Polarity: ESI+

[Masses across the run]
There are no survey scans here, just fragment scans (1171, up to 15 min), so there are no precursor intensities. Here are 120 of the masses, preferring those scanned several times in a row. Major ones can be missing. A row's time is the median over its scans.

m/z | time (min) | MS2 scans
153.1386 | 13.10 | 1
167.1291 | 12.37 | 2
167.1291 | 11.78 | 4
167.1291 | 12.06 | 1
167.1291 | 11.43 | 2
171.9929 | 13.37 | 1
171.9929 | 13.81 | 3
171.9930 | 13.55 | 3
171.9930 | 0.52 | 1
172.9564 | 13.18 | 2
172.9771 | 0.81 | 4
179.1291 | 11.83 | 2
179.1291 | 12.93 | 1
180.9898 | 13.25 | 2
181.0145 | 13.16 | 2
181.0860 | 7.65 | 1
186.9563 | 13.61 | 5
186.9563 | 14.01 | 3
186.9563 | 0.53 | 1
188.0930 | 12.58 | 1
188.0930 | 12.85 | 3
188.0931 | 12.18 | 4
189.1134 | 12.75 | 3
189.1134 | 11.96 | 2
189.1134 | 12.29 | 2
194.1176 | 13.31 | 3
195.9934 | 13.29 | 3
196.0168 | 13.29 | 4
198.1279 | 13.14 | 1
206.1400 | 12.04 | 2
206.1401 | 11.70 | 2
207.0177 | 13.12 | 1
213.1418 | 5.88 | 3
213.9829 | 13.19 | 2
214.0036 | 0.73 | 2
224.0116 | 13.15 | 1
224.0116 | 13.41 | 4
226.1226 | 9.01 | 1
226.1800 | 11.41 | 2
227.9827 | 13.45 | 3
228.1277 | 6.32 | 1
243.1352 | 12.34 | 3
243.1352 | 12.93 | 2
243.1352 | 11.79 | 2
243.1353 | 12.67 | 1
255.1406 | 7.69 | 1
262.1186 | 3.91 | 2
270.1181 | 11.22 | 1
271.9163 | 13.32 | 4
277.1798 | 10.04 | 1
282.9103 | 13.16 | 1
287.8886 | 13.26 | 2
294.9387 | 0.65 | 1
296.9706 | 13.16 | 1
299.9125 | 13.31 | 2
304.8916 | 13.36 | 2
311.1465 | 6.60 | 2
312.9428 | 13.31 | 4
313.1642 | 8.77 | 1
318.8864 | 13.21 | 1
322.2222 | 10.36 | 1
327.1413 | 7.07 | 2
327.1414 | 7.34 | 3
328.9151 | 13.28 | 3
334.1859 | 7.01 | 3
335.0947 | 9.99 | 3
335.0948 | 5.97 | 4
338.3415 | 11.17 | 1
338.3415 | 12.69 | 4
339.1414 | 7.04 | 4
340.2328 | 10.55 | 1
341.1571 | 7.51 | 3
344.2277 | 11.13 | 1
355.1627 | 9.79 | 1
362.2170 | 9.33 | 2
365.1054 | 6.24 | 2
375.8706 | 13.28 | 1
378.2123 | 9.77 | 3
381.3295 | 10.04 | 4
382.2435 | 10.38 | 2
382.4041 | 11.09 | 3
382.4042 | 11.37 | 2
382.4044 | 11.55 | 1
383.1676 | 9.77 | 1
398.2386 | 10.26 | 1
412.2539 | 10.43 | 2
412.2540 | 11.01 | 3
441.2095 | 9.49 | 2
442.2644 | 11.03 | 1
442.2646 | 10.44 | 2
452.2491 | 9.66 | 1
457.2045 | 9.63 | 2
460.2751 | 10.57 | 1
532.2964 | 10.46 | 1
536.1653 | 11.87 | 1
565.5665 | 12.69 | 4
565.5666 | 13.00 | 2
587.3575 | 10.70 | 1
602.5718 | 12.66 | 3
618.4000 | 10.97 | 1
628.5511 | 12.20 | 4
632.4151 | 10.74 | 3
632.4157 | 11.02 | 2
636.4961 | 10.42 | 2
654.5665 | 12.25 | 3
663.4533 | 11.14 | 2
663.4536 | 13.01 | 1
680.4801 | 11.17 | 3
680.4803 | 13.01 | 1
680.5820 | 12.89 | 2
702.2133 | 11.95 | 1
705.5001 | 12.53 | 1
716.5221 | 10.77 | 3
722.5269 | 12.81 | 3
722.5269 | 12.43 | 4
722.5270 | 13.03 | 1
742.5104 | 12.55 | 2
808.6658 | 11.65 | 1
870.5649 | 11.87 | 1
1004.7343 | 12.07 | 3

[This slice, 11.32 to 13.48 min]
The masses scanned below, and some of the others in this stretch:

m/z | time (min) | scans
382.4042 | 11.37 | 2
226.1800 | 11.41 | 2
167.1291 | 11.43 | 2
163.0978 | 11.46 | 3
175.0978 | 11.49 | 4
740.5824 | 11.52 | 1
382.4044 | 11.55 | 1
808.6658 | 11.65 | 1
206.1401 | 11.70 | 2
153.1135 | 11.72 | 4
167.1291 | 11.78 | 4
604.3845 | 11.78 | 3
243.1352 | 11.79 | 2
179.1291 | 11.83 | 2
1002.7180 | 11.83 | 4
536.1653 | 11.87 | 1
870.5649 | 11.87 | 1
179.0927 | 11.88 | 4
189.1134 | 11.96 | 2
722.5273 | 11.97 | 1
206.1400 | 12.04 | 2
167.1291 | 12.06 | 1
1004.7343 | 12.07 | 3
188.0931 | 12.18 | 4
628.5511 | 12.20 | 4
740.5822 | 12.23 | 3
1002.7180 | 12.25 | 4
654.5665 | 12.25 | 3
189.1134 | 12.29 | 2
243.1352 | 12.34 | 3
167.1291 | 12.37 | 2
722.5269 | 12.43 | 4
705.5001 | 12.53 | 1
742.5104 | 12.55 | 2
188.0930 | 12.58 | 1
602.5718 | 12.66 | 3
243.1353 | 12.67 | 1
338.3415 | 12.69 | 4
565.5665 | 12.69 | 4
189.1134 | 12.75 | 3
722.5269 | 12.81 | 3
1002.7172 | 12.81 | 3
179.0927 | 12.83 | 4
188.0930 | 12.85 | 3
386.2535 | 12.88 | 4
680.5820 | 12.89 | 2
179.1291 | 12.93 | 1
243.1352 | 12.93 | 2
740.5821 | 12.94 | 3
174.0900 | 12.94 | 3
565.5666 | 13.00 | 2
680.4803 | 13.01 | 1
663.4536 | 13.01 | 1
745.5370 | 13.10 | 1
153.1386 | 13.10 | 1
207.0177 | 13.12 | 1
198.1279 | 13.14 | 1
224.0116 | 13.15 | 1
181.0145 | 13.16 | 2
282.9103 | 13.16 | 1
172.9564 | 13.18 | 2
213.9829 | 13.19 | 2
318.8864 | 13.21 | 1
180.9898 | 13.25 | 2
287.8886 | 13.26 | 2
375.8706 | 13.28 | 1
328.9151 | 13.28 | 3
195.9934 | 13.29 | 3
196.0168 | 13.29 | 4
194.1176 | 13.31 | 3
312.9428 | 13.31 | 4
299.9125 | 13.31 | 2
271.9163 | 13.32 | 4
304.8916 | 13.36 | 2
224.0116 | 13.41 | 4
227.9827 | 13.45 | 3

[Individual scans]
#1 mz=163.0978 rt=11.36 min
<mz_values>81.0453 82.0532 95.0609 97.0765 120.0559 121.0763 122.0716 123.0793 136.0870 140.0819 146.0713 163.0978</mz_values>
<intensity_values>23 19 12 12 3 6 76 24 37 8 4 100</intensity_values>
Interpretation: Composition C8H11N4+; not identified further.
Annotated peaks:
- m/z 81.0453 C4H5N2+ (C4H6N2 lost)
- m/z 95.0609 C5H7N2+ (C3H4N2 lost)
- m/z 97.0765 C5H9N2+ (C3H2N2 lost)
- m/z 120.0559 C6H6N3+ (C2H5N lost)
- m/z 121.0763 C7H9N2+ (CH2N2 lost)
- m/z 122.0716 C6H8N3+ (C2H3N lost)
- m/z 123.0793 C6H9N3+•
- m/z 136.0870 C7H10N3+ (HCN lost)
- m/z 146.0713 C8H8N3+ (NH3 lost)
- m/z 163.0978 C8H11N4+ precursor

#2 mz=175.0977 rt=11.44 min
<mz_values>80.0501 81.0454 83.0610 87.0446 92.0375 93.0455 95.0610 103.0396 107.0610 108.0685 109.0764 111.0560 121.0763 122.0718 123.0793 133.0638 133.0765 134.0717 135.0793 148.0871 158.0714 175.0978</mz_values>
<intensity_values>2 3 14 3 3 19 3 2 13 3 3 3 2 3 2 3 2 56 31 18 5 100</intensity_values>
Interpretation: Composition C9H11N4+; not identified further.
Annotated peaks:
- m/z 80.0501 C5H6N+ (C4H5N3 lost)
- m/z 81.0454 C4H5N2+ (C5H6N2 lost)
- m/z 83.0610 C4H7N2+ (C5H4N2 lost)
- m/z 93.0455 C5H5N2+ (C4H6N2 lost)
- m/z 95.0610 C5H7N2+ (C4H4N2 lost)
- m/z 107.0610 C6H7N2+ (C3H4N2 lost)
- m/z 109.0764 C6H9N2+ (C3H2N2 lost)
- m/z 121.0763 C7H9N2+ (C2H2N2 lost)
- m/z 122.0718 C6H8N3+ (C3H3N lost)
- m/z 133.0765 C8H9N2+ (CH2N2 lost)
- m/z 134.0717 C7H8N3+ (C2H3N lost)
- m/z 135.0793 C7H9N3+•
- m/z 148.0871 C8H10N3+ (HCN lost)
- m/z 158.0714 C9H8N3+ (NH3 lost)
- m/z 175.0978 C9H11N4+ precursor

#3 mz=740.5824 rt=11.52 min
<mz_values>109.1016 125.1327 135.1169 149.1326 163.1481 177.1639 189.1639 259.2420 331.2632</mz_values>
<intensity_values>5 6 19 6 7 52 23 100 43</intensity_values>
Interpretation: Ion C46H78NO6+, likely [M+NH4]+ of C46H74O6; structure open.

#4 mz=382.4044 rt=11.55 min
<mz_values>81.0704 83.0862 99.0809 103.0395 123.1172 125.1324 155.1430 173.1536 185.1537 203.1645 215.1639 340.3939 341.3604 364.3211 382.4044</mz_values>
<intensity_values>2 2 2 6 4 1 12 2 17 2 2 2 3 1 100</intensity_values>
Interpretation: Best ion formula, uncertain: C25H52NO+.

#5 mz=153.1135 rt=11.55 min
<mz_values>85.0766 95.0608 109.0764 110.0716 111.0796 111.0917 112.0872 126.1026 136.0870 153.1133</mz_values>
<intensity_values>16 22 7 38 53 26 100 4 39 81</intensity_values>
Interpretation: Composition C7H13N4+; not identified further.
Annotated peaks:
- m/z 85.0766 C4H9N2+ (C3H4N2 lost)
- m/z 95.0608 C5H7N2+ (C2H6N2 lost)
- m/z 109.0764 C6H9N2+ (CH4N2 lost)
- m/z 110.0716 C5H8N3+ (C2H5N lost)
- m/z 111.0917 C6H11N2+ (CH2N2 lost)
- m/z 112.0872 C5H10N3+ (C2H3N lost)
- m/z 126.1026 C6H12N3+ (HCN lost)
- m/z 136.0870 C7H10N3+ (NH3 lost)
- m/z 153.1133 C7H13N4+ precursor

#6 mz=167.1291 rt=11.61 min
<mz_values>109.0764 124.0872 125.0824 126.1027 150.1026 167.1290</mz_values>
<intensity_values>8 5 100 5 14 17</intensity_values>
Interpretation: Ion C8H15N4+, likely [M+H]+ of C8H14N4; structure open.
Annotated peaks:
- m/z 109.0764 C6H9N2+ (C2H6N2 lost)
- m/z 124.0872 C6H10N3+ (C2H5N lost)
- m/z 125.0824 C5H9N4+ (C3H6 lost)
- m/z 126.1027 C6H12N3+ (C2H3N lost)
- m/z 150.1026 C8H12N3+ (NH3 lost)
- m/z 167.1290 C8H15N4+ precursor

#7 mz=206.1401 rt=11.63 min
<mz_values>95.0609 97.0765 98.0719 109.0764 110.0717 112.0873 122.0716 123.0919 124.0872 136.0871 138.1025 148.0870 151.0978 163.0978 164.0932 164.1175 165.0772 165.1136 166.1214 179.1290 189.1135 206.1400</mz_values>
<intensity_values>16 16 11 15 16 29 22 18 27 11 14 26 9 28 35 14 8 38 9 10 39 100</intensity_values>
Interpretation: Composition C10H16N5+; not identified further.
Annotated peaks:
- m/z 95.0609 C5H7N2+
- m/z 97.0765 C5H9N2+
- m/z 98.0719 C4H8N3+
- m/z 109.0764 C6H9N2+ (C4H7N3 lost)
- m/z 110.0717 C5H8N3+ (C5H8N2 lost)
- m/z 112.0873 C5H10N3+ (C5H6N2 lost)
- m/z 122.0716 C6H8N3+ (C4H8N2 lost)
- m/z 123.0919 C7H11N2+ (C3H5N3 lost)
- m/z 124.0872 C6H10N3+ (C4H6N2 lost)
- m/z 136.0871 C7H10N3+ (C3H6N2 lost)
- m/z 138.1025 C7H12N3+ (C3H4N2 lost)
- m/z 148.0870 C8H10N3+ (C2H6N2 lost)
- m/z 151.0978 C7H11N4+ (C3H5N lost)
- m/z 163.0978 C8H11N4+ (C2H5N lost)
- m/z 164.0932 C7H10N5+ (C3H6 lost)
- m/z 165.1136 C8H13N4+ (C2H3N lost)
- m/z 166.1214 C8H14N4+•
- m/z 179.1290 C9H15N4+ (HCN lost)
- m/z 189.1135 C10H13N4+ (NH3 lost)
- m/z 206.1400 C10H16N5+ precursor

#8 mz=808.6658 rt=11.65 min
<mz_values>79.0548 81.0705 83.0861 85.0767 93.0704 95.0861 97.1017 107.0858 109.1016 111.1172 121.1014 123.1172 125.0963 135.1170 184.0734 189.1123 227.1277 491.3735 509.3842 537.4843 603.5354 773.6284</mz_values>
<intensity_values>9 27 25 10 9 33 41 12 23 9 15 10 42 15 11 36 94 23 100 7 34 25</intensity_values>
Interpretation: Composition C48H90NO8+; not identified further. Likely class: Glycerolipids.
Annotated peaks:
- m/z 79.0548 C6H7+
- m/z 81.0705 C6H9+
- m/z 83.0861 C6H11+
- m/z 93.0704 C7H9+
- m/z 95.0861 C7H11+
- m/z 97.1017 C7H13+
- m/z 107.0858 C8H11+
- m/z 109.1016 C8H13+
- m/z 111.1172 C8H15+
- m/z 121.1014 C9H13+
- m/z 123.1172 C9H15+
- m/z 125.0963 C8H13O+
- m/z 135.1170 C10H15+
- m/z 189.1123 C9H17O4+
- m/z 603.5354 C39H71O4+

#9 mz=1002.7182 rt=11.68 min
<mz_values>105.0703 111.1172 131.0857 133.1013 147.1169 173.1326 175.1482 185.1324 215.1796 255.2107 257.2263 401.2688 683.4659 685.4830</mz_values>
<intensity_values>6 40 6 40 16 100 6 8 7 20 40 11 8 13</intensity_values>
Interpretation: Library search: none. No formula scored well. Low-mass fragments fit 133.1013 C10H13+, 131.0857 C10H11+, 111.1172 C8H15+, 105.0703 C8H9+.

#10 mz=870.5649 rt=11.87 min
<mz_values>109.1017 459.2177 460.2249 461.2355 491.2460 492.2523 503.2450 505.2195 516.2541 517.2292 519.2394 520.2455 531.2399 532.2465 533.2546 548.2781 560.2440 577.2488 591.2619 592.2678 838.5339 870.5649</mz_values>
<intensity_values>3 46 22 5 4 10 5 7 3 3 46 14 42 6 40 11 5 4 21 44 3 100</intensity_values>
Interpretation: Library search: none. No formula scored well. Low-mass fragments fit 109.1017 C8H13+.

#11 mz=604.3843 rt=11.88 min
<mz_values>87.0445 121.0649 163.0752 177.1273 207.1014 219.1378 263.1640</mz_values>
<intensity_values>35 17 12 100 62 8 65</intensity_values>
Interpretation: Likely Cc1cc(CCC(=O)OCCOCCOCCOC(=O)CCc2cc(C)c(O)c(C(C)(C)C)c2)cc(C(C)(C)C)c1O (C34H50O8, [M+NH4]+). Likely class: Benzene and substituted derivatives.
Annotated peaks:
- m/z 87.0445 C4H7O2+
- m/z 121.0649 C8H9O+
- m/z 163.0752 C10H11O2+
- m/z 177.1273 C12H17O+ from *Cc1cc(C)c(O)c(C(C)(C)C)c1
- m/z 207.1014 C12H15O3+
Candidates for C34H50O8 [M+NH4]+, with the chance of each:
- Cc1cc(CCC(=O)OCCOCCOCCOC(=O)CCc2cc(C)c(O)c(C(C)(C)C)c2)cc(C(C)(C)C)c1O: 0.85
- something else: 0.15

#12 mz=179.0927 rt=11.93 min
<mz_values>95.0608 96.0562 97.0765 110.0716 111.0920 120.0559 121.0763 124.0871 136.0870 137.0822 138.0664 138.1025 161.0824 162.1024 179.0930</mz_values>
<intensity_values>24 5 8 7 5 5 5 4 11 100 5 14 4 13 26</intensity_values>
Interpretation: Ion C8H11N4O+, likely [M+H]+ of C8H10N4O; structure open.
Annotated peaks:
- m/z 95.0608 C5H7N2+ (C3H4N2O lost)
- m/z 96.0562 C4H6N3+ (C4H5NO lost)
- m/z 97.0765 C5H9N2+ (C3H2N2O lost)
- m/z 110.0716 C5H8N3+ (C3H3NO lost)
- m/z 111.0920 C6H11N2+ (C2N2O lost)
- m/z 120.0559 C6H6N3+ (C2H5NO lost)
- m/z 121.0763 C7H9N2+ (CH2N2O lost)
- m/z 124.0871 C6H10N3+ (C2HNO lost)
- m/z 136.0870 C7H10N3+ (HNCO lost)
- m/z 137.0822 C6H9N4+ (C2H2O lost)
- m/z 138.0664 C6H8N3O+ (C2H3N lost)
- m/z 161.0824 C8H9N4+ (H2O lost)
- m/z 179.0930 C8H11N4O+ precursor

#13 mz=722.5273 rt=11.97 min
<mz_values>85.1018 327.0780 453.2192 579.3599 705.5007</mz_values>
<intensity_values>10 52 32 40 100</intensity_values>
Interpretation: Best ion formula, uncertain: C45H73NO4P+.

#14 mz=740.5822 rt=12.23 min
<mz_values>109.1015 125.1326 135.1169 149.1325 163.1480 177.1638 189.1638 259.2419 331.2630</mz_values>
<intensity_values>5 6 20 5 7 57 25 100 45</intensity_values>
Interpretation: Ion C46H78NO6+, likely [M+NH4]+ of C46H74O6; structure open.

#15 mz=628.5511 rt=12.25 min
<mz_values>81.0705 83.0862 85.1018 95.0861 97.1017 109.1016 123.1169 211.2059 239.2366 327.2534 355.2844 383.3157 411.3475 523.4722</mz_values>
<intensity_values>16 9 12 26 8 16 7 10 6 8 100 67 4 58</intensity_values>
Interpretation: Composition C37H74NO6+; not identified further.

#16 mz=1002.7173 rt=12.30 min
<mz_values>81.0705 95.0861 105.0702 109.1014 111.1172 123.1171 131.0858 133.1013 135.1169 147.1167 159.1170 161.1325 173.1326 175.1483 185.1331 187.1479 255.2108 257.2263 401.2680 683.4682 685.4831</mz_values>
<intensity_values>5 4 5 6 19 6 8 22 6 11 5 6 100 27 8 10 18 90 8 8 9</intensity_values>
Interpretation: Best ion formula, uncertain: C65H96NO7+.
Annotated peaks:
- m/z 81.0705 C6H9+
- m/z 95.0861 C7H11+
- m/z 105.0702 C8H9+
- m/z 109.1014 C8H13+
- m/z 111.1172 C8H15+
- m/z 123.1171 C9H15+
- m/z 131.0858 C10H11+
- m/z 133.1013 C10H13+
- m/z 135.1169 C10H15+
- m/z 147.1167 C11H15+
- m/z 159.1170 C12H15+
- m/z 161.1325 C12H17+
- m/z 173.1326 C13H17+
- m/z 175.1483 C13H19+
- m/z 185.1331 C14H17+
- m/z 187.1479 C14H19+
- m/z 255.2108 C19H27+
- m/z 683.4682 C45H63O5+

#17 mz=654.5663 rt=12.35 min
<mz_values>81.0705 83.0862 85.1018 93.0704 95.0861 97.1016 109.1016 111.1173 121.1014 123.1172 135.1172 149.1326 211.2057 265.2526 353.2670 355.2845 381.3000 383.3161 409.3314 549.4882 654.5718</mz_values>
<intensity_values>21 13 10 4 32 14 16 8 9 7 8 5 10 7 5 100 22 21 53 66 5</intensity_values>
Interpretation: Composition C39H76NO6+; not identified further.

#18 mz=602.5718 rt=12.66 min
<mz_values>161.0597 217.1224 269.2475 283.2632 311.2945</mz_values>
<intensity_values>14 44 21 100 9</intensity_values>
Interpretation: Best ion formula, uncertain: C36H76NO5+.

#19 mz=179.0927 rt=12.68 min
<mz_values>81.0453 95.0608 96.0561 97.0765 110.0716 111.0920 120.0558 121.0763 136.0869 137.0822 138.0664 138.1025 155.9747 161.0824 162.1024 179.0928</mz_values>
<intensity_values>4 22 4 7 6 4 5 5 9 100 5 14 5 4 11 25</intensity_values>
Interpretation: Ion C8H11N4O+, likely [M+H]+ of C8H10N4O; structure open.
Annotated peaks:
- m/z 81.0453 C4H5N2+ (C4H6N2O lost)
- m/z 95.0608 C5H7N2+ (C3H4N2O lost)
- m/z 96.0561 C4H6N3+ (C4H5NO lost)
- m/z 97.0765 C5H9N2+ (C3H2N2O lost)
- m/z 110.0716 C5H8N3+ (C3H3NO lost)
- m/z 111.0920 C6H11N2+ (C2N2O lost)
- m/z 120.0558 C6H6N3+ (C2H5NO lost)
- m/z 121.0763 C7H9N2+ (CH2N2O lost)
- m/z 136.0869 C7H10N3+ (HNCO lost)
- m/z 137.0822 C6H9N4+ (C2H2O lost)
- m/z 138.0664 C6H8N3O+ (C2H3N lost)
- m/z 161.0824 C8H9N4+ (H2O lost)
- m/z 179.0928 C8H11N4O+ precursor

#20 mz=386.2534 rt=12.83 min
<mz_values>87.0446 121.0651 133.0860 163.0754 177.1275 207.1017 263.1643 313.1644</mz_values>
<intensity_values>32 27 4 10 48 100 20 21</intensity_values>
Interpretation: Likely Cc1cc(CCC(=O)OCCOCCOCCO)cc(C(C)(C)C)c1O (C20H32O6, [M+NH4]+).
Annotated peaks:
- m/z 87.0446 C4H7O2+
- m/z 121.0651 C8H9O+
- m/z 133.0860 C6H13O3+ from *CCOCCOCCO
- m/z 163.0754 C10H11O2+
- m/z 177.1275 C12H17O+ from *Cc1cc(C)c(O)c(C(C)(C)C)c1
- m/z 207.1017 C12H15O3+
Candidates for C20H32O6 [M+NH4]+, with the chance of each:
- Cc1cc(CCC(=O)OCCOCCOCCO)cc(C(C)(C)C)c1O: 0.80
- something else: 0.20

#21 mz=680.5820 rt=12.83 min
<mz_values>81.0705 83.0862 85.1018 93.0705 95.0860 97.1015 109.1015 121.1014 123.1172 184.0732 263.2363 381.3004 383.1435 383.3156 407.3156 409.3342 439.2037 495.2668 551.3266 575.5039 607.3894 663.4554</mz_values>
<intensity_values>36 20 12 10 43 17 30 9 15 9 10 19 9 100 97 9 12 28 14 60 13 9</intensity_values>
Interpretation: Composition C41H78NO6+; not identified further.

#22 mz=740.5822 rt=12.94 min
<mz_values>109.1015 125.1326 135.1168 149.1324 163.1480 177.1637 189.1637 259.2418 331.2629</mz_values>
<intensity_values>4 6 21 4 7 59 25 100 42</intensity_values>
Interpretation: Ion C46H78NO6+, likely [M+NH4]+ of C46H74O6; structure open.

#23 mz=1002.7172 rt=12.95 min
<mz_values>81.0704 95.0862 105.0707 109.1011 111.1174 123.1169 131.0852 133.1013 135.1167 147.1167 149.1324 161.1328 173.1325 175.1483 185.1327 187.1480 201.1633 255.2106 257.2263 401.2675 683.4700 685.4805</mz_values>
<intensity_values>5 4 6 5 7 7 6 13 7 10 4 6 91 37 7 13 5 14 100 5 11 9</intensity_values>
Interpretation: Best ion formula, uncertain: C65H96NO7+.
Annotated peaks:
- m/z 81.0704 C6H9+
- m/z 95.0862 C7H11+
- m/z 105.0707 C8H9+
- m/z 109.1011 C8H13+
- m/z 111.1174 C8H15+
- m/z 123.1169 C9H15+
- m/z 131.0852 C10H11+
- m/z 133.1013 C10H13+
- m/z 135.1167 C10H15+
- m/z 147.1167 C11H15+
- m/z 149.1324 C11H17+
- m/z 161.1328 C12H17+
- m/z 173.1325 C13H17+
- m/z 175.1483 C13H19+
- m/z 185.1327 C14H17+
- m/z 187.1480 C14H19+
- m/z 683.4700 C45H63O5+

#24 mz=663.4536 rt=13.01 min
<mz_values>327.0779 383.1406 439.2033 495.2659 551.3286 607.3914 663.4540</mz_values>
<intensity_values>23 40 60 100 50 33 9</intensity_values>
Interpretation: Composition C42H64O4P+; not identified further.

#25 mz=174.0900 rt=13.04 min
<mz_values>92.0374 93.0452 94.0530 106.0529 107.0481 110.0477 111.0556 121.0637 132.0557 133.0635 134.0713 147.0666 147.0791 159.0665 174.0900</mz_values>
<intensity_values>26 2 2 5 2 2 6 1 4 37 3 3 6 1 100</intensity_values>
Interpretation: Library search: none. No formula scored well. Neutral losses: HCN to 147.0791. Low-mass fragments fit 132.0557 C7H6N3+.

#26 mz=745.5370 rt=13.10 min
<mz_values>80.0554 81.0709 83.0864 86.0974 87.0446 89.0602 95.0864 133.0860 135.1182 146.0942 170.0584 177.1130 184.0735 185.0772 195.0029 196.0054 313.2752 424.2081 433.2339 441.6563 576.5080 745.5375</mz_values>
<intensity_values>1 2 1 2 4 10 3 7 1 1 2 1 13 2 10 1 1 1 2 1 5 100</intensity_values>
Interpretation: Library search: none. No formula scored well. Low-mass fragments fit 89.0602 C4H9O2+, 87.0446 C4H7O2+. Possible markers: 89.0602 (polyethylene glycol unit).

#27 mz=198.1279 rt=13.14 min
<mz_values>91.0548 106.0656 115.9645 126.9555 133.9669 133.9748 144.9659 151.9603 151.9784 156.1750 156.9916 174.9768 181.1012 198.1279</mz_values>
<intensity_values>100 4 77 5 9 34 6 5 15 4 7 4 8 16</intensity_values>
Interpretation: Composition C14H16N+; not identified further. Some main peaks are unassigned, so the spectrum may be mixed.

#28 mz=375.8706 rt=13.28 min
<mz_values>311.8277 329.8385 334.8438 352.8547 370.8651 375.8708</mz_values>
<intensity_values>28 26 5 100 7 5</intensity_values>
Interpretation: Reads as inorganic or metal-containing ion.

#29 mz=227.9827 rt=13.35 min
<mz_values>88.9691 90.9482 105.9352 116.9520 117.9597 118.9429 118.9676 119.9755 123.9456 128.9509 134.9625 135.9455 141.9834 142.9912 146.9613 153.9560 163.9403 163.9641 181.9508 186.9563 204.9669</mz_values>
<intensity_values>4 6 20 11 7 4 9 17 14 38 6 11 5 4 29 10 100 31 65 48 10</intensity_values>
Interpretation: Reads as inorganic or metal-containing ion.

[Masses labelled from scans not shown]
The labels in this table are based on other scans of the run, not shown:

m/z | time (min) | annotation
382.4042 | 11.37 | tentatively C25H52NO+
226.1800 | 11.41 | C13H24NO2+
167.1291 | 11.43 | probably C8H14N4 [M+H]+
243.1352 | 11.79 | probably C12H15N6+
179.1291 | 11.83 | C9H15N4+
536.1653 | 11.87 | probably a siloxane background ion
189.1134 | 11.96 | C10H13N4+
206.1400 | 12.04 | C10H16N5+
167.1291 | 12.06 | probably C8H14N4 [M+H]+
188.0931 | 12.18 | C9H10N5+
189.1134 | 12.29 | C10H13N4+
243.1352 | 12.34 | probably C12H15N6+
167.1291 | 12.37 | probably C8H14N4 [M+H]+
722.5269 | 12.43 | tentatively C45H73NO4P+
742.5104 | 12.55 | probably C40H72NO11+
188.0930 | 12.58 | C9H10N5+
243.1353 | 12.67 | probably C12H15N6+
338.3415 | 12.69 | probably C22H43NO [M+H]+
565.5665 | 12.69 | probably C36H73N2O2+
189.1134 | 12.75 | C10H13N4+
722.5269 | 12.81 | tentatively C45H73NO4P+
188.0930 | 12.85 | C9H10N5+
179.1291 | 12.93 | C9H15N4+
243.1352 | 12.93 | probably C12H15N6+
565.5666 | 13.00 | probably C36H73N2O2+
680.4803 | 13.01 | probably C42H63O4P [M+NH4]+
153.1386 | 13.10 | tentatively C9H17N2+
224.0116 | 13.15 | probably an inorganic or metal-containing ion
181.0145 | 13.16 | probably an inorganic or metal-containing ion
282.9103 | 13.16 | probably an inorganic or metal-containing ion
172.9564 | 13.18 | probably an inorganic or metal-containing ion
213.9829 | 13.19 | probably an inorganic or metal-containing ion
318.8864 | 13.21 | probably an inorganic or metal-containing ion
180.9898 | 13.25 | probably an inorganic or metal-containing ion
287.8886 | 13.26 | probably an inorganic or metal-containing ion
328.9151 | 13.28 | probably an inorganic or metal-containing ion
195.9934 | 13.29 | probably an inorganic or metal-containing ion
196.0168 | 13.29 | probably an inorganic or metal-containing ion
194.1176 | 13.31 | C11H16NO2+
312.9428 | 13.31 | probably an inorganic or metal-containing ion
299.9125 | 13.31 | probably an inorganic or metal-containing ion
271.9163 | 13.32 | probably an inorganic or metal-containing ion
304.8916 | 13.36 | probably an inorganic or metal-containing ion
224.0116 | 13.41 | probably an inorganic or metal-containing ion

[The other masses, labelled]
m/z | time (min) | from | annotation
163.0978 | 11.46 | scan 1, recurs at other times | C8H11N4+ (perhaps background, or a peak's tail)
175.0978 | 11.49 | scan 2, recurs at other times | C9H11N4+ (perhaps background, or a peak's tail)
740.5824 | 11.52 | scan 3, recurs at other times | probably C46H74O6 [M+NH4]+ (perhaps background, or a peak's tail)
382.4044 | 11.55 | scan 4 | tentatively C25H52NO+
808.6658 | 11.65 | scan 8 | C48H90NO8+
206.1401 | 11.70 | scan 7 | C10H16N5+
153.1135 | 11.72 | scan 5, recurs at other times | C7H13N4+ (perhaps background, or a peak's tail)
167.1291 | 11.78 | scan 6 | probably C8H14N4 [M+H]+
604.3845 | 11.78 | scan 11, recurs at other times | likely Cc1cc(CCC(=O)OCCOCCOCCOC(=O)CCc2cc(C)c(O)c(C(C)(C)C)c2)cc(C(C)(C)C)c1O, C34H50O8 [M+NH4]+, usually a lab contaminant (perhaps background, or a peak's tail)
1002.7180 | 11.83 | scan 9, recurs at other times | not assigned (perhaps background, or a peak's tail)
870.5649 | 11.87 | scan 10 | not assigned
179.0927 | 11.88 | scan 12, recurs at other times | probably C8H10N4O [M+H]+ (perhaps background, or a peak's tail)
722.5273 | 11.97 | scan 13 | tentatively C45H73NO4P+
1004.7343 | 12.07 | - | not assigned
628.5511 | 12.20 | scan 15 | probably C37H74NO6+
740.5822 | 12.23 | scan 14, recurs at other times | probably C46H74O6 [M+NH4]+ (perhaps background, or a peak's tail)
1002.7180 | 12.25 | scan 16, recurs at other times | tentatively C65H96NO7+ (perhaps background, or a peak's tail)
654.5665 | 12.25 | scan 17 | probably C39H76NO6+
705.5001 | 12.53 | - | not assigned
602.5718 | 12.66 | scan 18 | tentatively C36H76NO5+
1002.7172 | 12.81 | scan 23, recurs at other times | tentatively C65H96NO7+ (perhaps background, or a peak's tail)
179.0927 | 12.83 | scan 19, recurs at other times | probably C8H10N4O [M+H]+ (perhaps background, or a peak's tail)
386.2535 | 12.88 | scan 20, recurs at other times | likely Cc1cc(CCC(=O)OCCOCCOCCO)cc(C(C)(C)C)c1O, C20H32O6 [M+NH4]+, usually a lab contaminant (perhaps background, or a peak's tail)
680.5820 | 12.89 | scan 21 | probably C41H78NO6+
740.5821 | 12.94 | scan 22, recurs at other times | probably C46H74O6 [M+NH4]+ (perhaps background, or a peak's tail)
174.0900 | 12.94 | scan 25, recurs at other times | not assigned (perhaps background, or a peak's tail)
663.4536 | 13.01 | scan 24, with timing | probably [M+H]+ of the molecule that gives 680.4803 (C42H63O4P)
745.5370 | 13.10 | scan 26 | not assigned
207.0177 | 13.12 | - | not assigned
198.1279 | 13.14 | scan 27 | probably C14H16N+ (the spectrum may be mixed)
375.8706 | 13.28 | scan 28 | probably an inorganic or metal-containing ion
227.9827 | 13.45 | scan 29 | probably an inorganic or metal-containing ion

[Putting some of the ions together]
- At 13.01 min, 2 masses probably come from one molecule, C42H63O4P: 680.4803 [M+NH4]+ and 663.4536 [M+H]+.